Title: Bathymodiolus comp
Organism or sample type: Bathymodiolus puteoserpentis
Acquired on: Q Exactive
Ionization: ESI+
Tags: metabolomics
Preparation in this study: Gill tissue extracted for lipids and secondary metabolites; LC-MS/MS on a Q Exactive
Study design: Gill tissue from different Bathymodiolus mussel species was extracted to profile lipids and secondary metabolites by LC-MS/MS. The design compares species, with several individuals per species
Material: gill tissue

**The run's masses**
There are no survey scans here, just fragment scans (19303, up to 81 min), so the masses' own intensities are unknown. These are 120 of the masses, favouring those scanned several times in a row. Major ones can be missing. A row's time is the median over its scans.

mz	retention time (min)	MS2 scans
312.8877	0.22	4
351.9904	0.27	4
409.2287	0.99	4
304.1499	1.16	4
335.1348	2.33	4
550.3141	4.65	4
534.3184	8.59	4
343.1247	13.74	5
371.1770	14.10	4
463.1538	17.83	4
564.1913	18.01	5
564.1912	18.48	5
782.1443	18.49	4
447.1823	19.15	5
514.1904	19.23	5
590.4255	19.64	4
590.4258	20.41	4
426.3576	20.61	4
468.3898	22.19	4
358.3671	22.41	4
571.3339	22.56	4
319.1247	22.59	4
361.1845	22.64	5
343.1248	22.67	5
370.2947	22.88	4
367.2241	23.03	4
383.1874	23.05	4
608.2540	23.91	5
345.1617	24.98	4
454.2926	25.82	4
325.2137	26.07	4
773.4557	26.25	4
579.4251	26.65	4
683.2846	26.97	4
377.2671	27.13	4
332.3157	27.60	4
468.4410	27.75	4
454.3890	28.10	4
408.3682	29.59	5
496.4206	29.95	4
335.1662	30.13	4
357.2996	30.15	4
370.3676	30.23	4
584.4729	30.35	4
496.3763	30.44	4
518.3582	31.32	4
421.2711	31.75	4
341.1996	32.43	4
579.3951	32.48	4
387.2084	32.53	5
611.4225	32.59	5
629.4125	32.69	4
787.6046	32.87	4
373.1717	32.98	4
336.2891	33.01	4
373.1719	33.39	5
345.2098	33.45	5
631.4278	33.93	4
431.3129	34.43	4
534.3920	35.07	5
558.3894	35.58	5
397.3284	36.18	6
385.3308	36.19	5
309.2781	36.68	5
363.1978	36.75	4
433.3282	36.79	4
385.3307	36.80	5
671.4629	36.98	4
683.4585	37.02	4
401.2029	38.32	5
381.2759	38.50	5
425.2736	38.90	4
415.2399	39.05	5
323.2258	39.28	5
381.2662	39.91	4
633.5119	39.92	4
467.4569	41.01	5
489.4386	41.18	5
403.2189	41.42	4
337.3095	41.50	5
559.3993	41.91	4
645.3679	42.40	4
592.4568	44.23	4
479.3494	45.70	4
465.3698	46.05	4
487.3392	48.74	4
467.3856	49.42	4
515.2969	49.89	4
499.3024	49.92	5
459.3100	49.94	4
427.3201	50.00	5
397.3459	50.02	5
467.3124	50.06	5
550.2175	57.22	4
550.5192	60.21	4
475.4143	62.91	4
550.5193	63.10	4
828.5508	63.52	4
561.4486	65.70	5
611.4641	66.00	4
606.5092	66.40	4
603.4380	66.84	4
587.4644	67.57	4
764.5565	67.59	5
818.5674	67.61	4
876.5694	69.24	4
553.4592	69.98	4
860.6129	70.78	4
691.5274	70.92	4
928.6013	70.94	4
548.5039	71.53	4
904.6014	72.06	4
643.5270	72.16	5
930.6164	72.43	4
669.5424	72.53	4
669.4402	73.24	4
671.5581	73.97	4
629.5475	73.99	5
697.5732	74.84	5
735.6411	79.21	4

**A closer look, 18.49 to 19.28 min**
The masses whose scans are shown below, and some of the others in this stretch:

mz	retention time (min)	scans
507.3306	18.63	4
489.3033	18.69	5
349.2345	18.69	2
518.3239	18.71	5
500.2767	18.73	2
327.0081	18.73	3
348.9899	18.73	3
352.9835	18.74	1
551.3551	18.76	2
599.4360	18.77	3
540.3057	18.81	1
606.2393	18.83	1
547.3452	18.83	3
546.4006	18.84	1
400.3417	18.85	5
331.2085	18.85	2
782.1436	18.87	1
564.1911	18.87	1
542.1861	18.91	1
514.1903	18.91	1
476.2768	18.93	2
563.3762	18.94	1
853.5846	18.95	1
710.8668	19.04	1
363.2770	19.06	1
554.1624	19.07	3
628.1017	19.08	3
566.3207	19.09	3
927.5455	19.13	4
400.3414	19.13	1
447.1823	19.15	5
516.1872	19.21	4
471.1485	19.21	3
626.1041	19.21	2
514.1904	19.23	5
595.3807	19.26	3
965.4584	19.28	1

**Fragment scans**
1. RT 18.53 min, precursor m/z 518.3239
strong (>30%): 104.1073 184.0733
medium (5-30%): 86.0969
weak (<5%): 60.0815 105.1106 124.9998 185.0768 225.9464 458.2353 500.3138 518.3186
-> [M+H]+ of LPC 18:3, C26H48NO7P (rule-based lipid annotation).
Fragment ions:
- 500.3138 C26H47NO6P+ loss of H2O
- 184.0733 C5H15NO4P+
- 104.1073 C5H14NO+
- 86.0969 C5H12N+

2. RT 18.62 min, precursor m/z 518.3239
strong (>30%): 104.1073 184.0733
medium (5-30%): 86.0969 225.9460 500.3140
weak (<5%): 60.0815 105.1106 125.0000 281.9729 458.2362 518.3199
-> LPC 18:3, C26H48NO7P, [M+H]+; lysophosphatidylcholine by its class-specific fragments.
Fragment ions:
- 518.3199 precursor
- 500.3140 C26H47NO6P+ loss of H2O
- 184.0733 C5H15NO4P+
- 104.1073 C5H14NO+
- 86.0969 C5H12N+

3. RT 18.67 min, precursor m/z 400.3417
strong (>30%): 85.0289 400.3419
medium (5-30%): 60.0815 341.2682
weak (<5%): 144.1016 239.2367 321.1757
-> Composition C23H46NO4+; not identified further. Class: Fatty Acyls.
Fragment ions:
- 400.3419 precursor
- 85.0289 C4H5O2+
- 60.0815 C3H10N+

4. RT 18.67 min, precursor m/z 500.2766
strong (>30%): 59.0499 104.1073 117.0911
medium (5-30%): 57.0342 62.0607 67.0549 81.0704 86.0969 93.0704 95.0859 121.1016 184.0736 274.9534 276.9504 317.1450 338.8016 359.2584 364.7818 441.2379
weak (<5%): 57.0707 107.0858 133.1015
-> By mass alone: 121.1016 C9H13+, 117.0911 C6H13O2+, 104.1073 C5H14NO+, 95.0859 C7H11+, 93.0704 C7H9+, 86.0969 C5H12N+, 81.0704 C6H9+, 67.0549 C5H7+, 62.0607 C2H8NO+. Often a marker: 104.1073 (choline); isomers are possible.

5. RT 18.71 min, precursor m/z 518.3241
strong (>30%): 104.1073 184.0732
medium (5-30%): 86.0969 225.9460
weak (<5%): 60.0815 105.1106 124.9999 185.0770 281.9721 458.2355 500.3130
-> lysophosphatidylcholine; LPC 18:3; C26H48NO7P; [M+H]+. The chain is known only by its carbons and double bonds.
Fragment ions:
- 184.0732 C5H15NO4P+
- 104.1073 C5H14NO+
- 86.0969 C5H12N+

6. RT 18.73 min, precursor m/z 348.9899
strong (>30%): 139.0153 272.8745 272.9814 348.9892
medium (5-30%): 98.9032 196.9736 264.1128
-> Composition C9H18Cl3NaO4P+; not identified further. This scan alone may not settle the call.

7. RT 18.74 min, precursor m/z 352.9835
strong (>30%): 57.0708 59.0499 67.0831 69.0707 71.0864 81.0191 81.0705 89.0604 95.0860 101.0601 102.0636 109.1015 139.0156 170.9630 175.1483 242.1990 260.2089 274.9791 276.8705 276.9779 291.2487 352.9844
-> By mass alone: 109.1015 C8H13+, 101.0601 C5H9O2+, 95.0860 C7H11+, 89.0604 C4H9O2+, 81.0705 C6H9+. Often a marker: 89.0604 (polyethylene glycol unit); isomers are possible.

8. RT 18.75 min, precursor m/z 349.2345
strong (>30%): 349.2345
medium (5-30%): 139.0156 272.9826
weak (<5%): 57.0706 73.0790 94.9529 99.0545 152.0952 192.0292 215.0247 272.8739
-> Tentative composition C19H34NaO4+. Another ion of the same compound would help confirm this.

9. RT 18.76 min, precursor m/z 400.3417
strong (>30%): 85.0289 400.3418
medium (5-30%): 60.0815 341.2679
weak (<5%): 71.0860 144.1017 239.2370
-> Composition C23H46NO4+; not identified further. Class: Fatty Acyls.
Fragment ions:
- 400.3418 precursor
- 85.0289 C4H5O2+
- 60.0815 C3H10N+

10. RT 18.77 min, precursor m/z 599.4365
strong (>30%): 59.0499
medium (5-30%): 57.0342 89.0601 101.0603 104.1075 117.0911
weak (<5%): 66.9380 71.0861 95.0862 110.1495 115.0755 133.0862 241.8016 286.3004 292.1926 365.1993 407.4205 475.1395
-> Tentatively CC(O)COC(C)COC(C)COC(C)COC(C)COCC(C)OCC(C)OCC(C)OCC(C)OCC(C)O or a related isomer (C30H62O11, [M+H]+). Class: Organooxygen compounds.
Fragment ions:
- 117.0911 C6H13O2+
- 101.0603 C5H9O2+
- 89.0601 C4H9O2+
- 59.0499 C3H7O+
- 57.0342 C3H5O+

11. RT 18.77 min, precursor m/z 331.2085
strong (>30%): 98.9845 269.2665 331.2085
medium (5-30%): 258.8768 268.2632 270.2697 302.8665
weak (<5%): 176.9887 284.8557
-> Composition C15H32NaO6+; not identified further. Another ion of the same compound would help confirm this. Much of the strong signal is not assigned to this ion.

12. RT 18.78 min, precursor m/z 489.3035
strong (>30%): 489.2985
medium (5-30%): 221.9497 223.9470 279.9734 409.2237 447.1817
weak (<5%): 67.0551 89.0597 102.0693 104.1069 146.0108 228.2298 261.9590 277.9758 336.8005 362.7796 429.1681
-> By mass alone: 104.1069 C5H14NO+, 89.0597 C4H9O2+.

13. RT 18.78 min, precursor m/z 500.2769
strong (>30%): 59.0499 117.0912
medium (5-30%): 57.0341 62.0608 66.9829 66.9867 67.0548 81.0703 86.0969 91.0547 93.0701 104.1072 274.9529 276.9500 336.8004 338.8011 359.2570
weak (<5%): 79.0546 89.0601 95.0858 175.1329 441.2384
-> By mass alone: 117.0912 C6H13O2+, 104.1072 C5H14NO+, 93.0701 C7H9+, 91.0547 C7H7+, 86.0969 C5H12N+, 81.0703 C6H9+, 67.0548 C5H7+, 57.0341 C3H5O+. Often a marker: 104.1072 (choline); isomers are possible.

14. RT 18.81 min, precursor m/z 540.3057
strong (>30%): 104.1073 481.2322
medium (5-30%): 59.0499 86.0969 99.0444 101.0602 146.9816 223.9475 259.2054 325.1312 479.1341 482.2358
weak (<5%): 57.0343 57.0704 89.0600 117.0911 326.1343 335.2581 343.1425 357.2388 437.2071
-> Ion C26H48NNaO7P+, likely [M+Na]+ of C26H48NO7P; structure open. Class: Glycerophospholipids.
Fragment ions:
- 481.2322 C23H39NaO7P+ loss of C3H9N
- 335.2581 C21H35O3+
- 259.2054 C18H27O+
- 146.9816 C2H5NaO4P+
- 104.1073 C5H14NO+
- 101.0602 C5H9O2+
- 99.0444 C5H7O2+
- 86.0969 C5H12N+
- 59.0499 C3H7O+

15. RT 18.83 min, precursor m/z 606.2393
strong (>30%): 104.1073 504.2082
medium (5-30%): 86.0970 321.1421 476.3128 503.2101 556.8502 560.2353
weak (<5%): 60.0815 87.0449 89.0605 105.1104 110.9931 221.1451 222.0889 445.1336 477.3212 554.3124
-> By mass alone: 104.1073 C5H14NO+, 86.0970 C5H12N+. Often a marker: 104.1073 (choline), 86.0970 (leucine or isoleucine immonium); isomers are possible.

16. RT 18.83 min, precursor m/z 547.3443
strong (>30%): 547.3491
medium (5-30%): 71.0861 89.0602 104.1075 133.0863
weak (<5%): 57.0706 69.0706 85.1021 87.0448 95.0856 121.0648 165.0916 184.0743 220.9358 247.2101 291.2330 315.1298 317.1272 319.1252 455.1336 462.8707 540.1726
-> Ion C26H52NaO10+, likely [M+Na]+ of C26H52O10; structure open. Another ion of the same compound would help confirm this.
Fragment ions:
- 547.3491 precursor
- 315.1298 C11H23O10+
- 291.2330 C19H31O2+
- 165.0916 C10H13O2+
- 133.0863 C6H13O3+
- 121.0648 C8H9O+
- 95.0856 C7H11+
- 89.0602 C4H9O2+
- 87.0448 C4H7O2+
- 85.1021 C6H13+
- 71.0861 C5H11+
- 69.0706 C5H9+
- 57.0706 C4H9+

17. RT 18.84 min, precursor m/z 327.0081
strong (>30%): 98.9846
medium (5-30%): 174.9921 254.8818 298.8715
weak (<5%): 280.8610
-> Tentative composition C9H19Cl3O4P+.

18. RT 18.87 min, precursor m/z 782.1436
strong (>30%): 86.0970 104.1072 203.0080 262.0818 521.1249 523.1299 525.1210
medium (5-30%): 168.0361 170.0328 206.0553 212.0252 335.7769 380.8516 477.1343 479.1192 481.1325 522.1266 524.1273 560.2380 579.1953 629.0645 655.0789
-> By mass alone: 104.1072 C5H14NO+, 86.0970 C5H12N+. Often a marker: 104.1072 (choline), 86.0970 (leucine or isoleucine immonium); isomers are possible.

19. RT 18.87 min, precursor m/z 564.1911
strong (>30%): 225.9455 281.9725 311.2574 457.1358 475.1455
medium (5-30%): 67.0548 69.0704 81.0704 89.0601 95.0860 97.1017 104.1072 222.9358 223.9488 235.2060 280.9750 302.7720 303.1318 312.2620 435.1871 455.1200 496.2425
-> By mass alone: 104.1072 C5H14NO+, 97.1017 C7H13+, 95.0860 C7H11+, 89.0601 C4H9O2+, 81.0704 C6H9+, 69.0704 C5H9+, 67.0548 C5H7+. Often a marker: 104.1072 (choline); isomers are possible.

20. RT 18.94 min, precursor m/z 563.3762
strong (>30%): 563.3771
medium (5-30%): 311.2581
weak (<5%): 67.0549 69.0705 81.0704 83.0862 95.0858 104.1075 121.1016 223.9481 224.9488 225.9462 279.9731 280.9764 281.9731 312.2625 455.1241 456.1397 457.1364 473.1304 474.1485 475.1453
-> Composition C27H56NaO10+; not identified further. Another ion of the same compound would help confirm this.

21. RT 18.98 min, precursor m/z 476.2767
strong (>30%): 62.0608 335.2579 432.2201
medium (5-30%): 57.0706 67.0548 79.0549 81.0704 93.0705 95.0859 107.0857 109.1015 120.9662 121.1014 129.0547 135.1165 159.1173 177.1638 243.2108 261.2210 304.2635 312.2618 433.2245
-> Fragments are those of a lysophosphatidylethanolamine. Mass fits LPE 18:3, C23H42NO7P, as [M+H]+.
Fragment ions:
- 335.2579 C21H35O3+
- 304.2635 C20H34NO+
- 243.2108 C18H27+
- 177.1638 C13H21+
- 159.1173 C12H15+
- 135.1165 C10H15+
- 129.0547 C6H9O3+
- 121.1014 C9H13+
- 109.1015 C8H13+
- 107.0857 C8H11+
- 95.0859 C7H11+
- 93.0705 C7H9+
- 81.0704 C6H9+
- 79.0549 C6H7+
- 67.0548 C5H7+
- 62.0608 C2H8NO+
- 57.0706 C4H9+

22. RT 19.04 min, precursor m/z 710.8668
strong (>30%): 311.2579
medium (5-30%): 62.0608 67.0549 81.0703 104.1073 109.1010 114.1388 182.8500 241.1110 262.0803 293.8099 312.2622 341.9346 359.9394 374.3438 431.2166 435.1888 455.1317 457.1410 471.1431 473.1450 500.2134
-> By mass alone: 109.1010 C8H13+, 104.1073 C5H14NO+, 81.0703 C6H9+, 67.0549 C5H7+. Often a marker: 104.1073 (choline); isomers are possible.

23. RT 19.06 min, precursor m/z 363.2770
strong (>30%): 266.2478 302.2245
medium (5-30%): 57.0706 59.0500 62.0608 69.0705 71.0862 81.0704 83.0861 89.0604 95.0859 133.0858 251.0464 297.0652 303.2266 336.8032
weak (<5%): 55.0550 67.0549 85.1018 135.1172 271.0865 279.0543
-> By mass alone: 95.0859 C7H11+, 89.0604 C4H9O2+, 83.0861 C6H11+, 81.0704 C6H9+, 71.0862 C5H11+, 69.0705 C5H9+, 62.0608 C2H8NO+, 57.0706 C4H9+. Often a marker: 89.0604 (polyethylene glycol unit); isomers are possible.

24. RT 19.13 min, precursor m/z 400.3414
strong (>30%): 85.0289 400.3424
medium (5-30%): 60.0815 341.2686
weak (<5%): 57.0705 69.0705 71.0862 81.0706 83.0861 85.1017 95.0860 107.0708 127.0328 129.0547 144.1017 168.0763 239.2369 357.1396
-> Composition C23H46NO4+; not identified further. Class: Fatty Acyls.
Fragment ions:
- 400.3424 precursor
- 341.2686 C20H37O4+ loss of C3H9N
- 85.0289 C4H5O2+
- 60.0815 C3H10N+

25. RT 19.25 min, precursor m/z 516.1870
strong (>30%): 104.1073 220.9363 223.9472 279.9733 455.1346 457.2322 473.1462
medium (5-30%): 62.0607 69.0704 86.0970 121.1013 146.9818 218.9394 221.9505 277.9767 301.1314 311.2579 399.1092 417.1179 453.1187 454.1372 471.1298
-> Reads as calcium adduct ion (CaC17H37N4O9Cl+).

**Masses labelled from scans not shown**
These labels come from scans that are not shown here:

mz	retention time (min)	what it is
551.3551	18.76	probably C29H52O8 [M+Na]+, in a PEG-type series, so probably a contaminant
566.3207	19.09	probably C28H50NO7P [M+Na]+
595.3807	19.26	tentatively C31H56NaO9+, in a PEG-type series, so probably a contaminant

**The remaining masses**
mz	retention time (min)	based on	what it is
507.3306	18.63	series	probably a PEG-type polymer or detergent, in a series 44.026 Da apart in neutral mass
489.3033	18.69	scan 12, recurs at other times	not assigned (perhaps background, or a peak's tail)
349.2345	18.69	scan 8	tentatively C19H34NaO4+
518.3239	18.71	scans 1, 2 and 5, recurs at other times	LPC 18:3, C26H48NO7P [M+H]+ (perhaps background, or a peak's tail)
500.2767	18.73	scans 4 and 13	not assigned
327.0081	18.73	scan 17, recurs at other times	tentatively C9H19Cl3O4P+ (perhaps background, or a peak's tail)
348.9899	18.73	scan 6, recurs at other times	probably C9H18Cl3NaO4P+ (perhaps background, or a peak's tail)
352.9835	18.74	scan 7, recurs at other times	not assigned (perhaps background, or a peak's tail)
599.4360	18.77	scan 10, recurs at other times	tentatively CC(O)COC(C)COC(C)COC(C)COC(C)COCC(C)OCC(C)OCC(C)OCC(C)OCC(C)O or an isomer, C30H62O11 [M+H]+, usually a lab contaminant (perhaps background, or a peak's tail)
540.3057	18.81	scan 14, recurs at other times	probably C26H48NO7P [M+Na]+ (perhaps background, or a peak's tail)
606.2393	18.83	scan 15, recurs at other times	not assigned (perhaps background, or a peak's tail)
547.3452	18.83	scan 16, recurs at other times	probably C26H52O10 [M+Na]+ (perhaps background, or a peak's tail)
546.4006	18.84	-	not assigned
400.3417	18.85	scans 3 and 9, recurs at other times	C23H46NO4+ (perhaps background, or a peak's tail)
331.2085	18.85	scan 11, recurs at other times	probably C15H32NaO6+ (the spectrum may be mixed) (perhaps background, or a peak's tail)
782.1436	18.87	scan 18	not assigned
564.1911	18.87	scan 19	not assigned
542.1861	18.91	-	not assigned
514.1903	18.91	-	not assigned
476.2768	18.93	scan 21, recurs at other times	LPE 18:3, C23H42NO7P [M+H]+ (perhaps background, or a peak's tail)
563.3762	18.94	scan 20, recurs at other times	probably C27H56NaO10+ (perhaps background, or a peak's tail)
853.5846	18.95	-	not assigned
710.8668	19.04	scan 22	not assigned
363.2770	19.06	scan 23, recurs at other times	not assigned (perhaps background, or a peak's tail)
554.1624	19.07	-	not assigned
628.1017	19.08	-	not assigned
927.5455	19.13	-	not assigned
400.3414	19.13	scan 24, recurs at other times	C23H46NO4+ (perhaps background, or a peak's tail)
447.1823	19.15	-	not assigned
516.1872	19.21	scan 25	probably a calcium adduct ion
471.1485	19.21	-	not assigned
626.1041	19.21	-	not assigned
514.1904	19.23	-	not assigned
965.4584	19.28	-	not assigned